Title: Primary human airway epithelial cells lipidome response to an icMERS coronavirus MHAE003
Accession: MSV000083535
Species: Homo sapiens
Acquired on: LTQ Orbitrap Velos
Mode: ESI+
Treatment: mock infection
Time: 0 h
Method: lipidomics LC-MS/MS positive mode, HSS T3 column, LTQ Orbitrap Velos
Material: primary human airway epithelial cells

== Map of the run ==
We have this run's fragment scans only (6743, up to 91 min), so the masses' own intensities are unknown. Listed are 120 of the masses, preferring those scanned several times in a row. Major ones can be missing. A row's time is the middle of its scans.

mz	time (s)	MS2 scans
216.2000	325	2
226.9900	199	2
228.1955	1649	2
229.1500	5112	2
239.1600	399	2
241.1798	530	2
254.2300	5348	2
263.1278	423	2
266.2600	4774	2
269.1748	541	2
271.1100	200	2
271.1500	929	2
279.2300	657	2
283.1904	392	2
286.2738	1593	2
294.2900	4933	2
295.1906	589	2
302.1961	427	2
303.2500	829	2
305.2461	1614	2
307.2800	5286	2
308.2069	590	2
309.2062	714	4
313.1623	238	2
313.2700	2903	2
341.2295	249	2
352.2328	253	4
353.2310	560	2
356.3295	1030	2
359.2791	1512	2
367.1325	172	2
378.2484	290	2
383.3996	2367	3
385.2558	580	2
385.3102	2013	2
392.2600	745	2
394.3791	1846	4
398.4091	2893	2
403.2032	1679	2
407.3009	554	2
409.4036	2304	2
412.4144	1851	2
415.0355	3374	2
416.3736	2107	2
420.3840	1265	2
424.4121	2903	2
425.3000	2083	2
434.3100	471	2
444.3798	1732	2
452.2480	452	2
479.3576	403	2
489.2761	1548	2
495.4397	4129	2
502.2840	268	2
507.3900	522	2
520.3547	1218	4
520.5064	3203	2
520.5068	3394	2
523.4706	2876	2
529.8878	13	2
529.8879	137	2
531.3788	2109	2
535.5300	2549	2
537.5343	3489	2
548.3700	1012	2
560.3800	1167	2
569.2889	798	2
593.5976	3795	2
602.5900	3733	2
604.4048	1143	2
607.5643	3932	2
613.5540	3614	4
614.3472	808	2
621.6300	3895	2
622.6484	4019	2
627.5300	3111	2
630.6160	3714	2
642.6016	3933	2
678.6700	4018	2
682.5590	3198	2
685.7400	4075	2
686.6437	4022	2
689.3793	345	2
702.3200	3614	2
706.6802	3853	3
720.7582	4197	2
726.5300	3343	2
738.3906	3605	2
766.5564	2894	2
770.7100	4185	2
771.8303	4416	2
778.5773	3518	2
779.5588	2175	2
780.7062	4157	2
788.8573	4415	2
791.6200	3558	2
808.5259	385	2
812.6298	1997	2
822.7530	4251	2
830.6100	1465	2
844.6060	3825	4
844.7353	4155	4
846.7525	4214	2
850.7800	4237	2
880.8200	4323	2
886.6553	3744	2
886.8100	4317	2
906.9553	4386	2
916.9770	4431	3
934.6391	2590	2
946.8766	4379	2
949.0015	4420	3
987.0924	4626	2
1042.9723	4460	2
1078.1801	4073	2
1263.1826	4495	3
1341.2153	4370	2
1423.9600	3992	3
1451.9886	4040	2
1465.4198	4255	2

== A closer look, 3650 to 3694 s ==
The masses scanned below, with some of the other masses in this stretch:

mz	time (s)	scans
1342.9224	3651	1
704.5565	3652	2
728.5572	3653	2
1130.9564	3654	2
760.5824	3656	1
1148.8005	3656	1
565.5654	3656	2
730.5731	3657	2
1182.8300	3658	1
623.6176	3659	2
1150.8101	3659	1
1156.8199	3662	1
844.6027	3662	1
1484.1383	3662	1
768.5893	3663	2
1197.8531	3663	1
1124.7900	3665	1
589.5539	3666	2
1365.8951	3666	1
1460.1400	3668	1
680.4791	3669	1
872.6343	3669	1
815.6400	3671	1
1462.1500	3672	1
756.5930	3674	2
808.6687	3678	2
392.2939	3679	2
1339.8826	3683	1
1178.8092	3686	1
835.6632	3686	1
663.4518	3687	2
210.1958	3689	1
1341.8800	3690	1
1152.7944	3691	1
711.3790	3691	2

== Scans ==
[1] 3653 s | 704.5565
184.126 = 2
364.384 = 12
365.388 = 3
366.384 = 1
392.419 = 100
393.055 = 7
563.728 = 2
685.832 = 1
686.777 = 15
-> Tentative composition C39H79NO7P+. This scan alone may not settle the call.

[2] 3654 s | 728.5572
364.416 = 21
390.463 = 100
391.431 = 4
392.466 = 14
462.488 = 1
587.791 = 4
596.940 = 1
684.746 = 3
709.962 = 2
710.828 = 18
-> Composition C41H79NO7P+; not identified further. This scan alone may not settle the call. Much of the strong signal is not assigned to this ion.

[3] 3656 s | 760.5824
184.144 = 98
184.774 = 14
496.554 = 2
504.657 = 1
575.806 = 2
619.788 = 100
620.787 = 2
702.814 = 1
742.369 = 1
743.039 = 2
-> Tentative composition C42H83NO8P+. This scan alone may not settle the call. Much of the strong signal is not assigned to this ion.

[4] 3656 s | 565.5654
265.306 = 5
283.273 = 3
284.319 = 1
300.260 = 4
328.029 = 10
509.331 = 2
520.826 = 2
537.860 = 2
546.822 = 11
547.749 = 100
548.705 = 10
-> Likely inorganic or metal-containing ion. Confidence 0.65.

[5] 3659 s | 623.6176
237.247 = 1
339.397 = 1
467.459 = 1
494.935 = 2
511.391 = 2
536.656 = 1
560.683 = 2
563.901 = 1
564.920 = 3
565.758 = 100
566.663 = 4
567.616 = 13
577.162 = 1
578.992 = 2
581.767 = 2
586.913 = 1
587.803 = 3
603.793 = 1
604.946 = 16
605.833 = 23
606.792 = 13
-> Likely inorganic or metal-containing ion. Confidence 0.65.

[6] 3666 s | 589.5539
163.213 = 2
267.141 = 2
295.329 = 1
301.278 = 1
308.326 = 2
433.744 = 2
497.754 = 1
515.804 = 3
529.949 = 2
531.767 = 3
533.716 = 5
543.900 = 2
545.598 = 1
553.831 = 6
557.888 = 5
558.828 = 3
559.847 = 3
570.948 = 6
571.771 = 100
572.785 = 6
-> Likely inorganic or metal-containing ion. Confidence 0.65.

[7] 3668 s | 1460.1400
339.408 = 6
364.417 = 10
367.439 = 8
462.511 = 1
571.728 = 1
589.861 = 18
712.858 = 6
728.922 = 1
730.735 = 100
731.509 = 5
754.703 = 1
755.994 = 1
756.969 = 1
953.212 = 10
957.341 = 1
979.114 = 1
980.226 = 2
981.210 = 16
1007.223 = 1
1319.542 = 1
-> Composition C82H161N2O14P2+; not identified further. This ion alone may not settle the call. Much of the strong signal is not assigned to this ion.

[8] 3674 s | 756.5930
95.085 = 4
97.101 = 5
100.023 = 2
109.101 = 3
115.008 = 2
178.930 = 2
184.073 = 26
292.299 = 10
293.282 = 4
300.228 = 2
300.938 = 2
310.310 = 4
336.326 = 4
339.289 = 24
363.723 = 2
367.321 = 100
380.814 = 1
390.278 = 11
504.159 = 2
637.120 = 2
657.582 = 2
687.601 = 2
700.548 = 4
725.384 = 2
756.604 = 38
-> Composition C43H83NO7P+; not identified further. Confidence 0.99. Likely class: Glycerophospholipids.
Peaks: 97.101 = C7H13+; 184.073 = C5H15NO4P+; 292.299 = C20H38N+; 310.310 = C20H40NO+; 339.289 = C21H39O3+; 367.321 = C23H43O3+

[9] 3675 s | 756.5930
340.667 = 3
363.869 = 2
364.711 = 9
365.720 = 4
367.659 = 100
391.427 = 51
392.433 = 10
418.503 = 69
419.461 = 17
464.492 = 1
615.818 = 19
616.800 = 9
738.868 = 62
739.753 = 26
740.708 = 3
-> Composition C43H83NO7P+; not identified further. This scan alone may not settle the call. Much of the strong signal is not assigned to this ion.

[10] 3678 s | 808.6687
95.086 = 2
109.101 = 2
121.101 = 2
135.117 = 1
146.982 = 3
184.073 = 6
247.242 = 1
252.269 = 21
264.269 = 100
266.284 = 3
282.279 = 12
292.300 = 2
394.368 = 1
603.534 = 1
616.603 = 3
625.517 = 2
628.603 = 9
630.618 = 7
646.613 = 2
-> hexosylceramide; HexCer 18:1;O2/24:2; C48H89NO8; [M+H]+. Double-bond positions are not determined.
Peaks: 252.269 = C17H34N+; 264.269 = C18H34N+; 282.279 = C18H36NO+; 628.603 = C42H78NO2+; 630.618 = C42H80NO2+

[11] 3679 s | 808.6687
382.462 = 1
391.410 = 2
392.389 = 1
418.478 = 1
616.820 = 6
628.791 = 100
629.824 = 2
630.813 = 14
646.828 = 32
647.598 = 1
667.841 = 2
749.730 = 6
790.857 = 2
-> Composition C48H90NO8+; not identified further. This scan alone may not settle the call. Much of the strong signal is not assigned to this ion.

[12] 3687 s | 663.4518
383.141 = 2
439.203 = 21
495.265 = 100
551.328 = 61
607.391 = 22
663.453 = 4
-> Tris(2,4-di-tert-butylphenyl)phosphate, C42H63O4P, [M+H]+, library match (level 2). SMILES CC(C)(C)c1ccc(OP(=O)(Oc2ccc(C(C)(C)C)cc2C(C)(C)C)Oc2ccc(C(C)(C)C)cc2C(C)(C)C)c(C(C)(C)C)c1.
Peaks: 383.141 = C22H24O4P+; 439.203 = C26H32O4P+; 495.265 = C30H40O4P+; 551.328 = C34H48O4P+; 607.391 = C38H56O4P+ (C4H8 lost); 663.453 = C42H64O4P+ (precursor)

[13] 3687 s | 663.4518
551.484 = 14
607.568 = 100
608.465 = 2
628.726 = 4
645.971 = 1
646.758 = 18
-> Composition C42H64O4P+; not identified further. This scan alone may not settle the call. Much of the strong signal is not assigned to this ion.

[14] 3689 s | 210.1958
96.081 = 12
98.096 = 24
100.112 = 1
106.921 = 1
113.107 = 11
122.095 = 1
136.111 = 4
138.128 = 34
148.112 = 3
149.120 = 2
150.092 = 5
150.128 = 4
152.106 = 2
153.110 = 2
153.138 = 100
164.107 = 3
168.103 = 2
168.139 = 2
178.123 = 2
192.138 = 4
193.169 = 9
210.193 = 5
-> Likely formula C12H23N3 ([M+H]+, ion C12H24N3+). Confidence 0.85.
Peaks: 96.081 = C6H10N+; 98.096 = C6H12N+; 113.107 = C6H13N2+ (C6H11N lost); 138.128 = C9H16N+ (C3H8N2 lost); 150.128 = C10H16N+ (C2H8N2 lost); 153.138 = C9H17N2+ (C3H7N lost); 193.169 = C12H21N2+ (NH3 lost)

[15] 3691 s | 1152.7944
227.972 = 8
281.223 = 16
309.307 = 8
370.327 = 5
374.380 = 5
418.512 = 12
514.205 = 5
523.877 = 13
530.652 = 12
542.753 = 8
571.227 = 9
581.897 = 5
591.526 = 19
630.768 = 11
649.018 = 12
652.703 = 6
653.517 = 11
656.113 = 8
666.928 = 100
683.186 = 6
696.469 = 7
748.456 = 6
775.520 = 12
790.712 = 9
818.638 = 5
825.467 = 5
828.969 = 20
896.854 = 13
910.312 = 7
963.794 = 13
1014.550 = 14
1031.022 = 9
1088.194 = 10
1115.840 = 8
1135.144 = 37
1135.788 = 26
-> Tentative composition C60H114NO19+. This ion alone may not settle the call. Much of the strong signal is not assigned to this ion.

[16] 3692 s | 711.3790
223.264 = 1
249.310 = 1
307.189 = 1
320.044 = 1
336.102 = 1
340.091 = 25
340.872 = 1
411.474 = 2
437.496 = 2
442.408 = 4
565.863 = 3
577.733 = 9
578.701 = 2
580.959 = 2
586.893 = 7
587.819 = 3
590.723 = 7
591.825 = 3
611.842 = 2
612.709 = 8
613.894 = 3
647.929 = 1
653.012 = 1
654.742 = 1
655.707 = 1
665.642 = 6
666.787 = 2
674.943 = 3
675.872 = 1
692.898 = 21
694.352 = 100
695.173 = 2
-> Precursor loses NH3 to 694.352. Candidate ion formulas, none certain: C34H55N4O12+ 0.18. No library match.

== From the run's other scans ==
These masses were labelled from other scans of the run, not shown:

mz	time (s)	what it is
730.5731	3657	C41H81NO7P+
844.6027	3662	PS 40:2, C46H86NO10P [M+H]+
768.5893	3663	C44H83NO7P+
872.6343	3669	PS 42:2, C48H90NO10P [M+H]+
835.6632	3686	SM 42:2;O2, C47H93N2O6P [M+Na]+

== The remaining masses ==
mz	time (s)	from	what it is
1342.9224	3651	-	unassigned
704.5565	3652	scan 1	tentatively C39H79NO7P+
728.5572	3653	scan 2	probably C41H79NO7P+ (the spectrum may be mixed)
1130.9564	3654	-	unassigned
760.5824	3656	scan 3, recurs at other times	tentatively C42H83NO8P+ (the spectrum may be mixed) (perhaps background, or a peak's tail)
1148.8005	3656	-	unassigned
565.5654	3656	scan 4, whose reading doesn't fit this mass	unassigned
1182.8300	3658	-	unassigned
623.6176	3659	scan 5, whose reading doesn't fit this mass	unassigned
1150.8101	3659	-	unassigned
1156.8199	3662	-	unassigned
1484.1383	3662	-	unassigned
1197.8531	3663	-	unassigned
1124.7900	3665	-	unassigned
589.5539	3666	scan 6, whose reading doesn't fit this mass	unassigned
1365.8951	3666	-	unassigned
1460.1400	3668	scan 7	probably C82H161N2O14P2+ (the spectrum may be mixed)
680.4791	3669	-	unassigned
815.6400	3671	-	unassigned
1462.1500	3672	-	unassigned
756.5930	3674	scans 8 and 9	C43H83NO7P+
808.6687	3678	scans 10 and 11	HexCer 18:1;O2/24:2, C48H89NO8 [M+H]+
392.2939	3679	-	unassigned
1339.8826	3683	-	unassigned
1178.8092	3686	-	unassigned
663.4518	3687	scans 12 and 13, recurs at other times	putatively Tris(2,4-di-tert-butylphenyl)phosphate, C42H63O4P [M+H]+, usually a lab contaminant (perhaps background, or a peak's tail)
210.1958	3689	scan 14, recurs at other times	probably C12H23N3 [M+H]+ (perhaps background, or a peak's tail)
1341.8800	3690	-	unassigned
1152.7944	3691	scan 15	tentatively C60H114NO19+ (the spectrum may be mixed)
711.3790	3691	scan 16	unassigned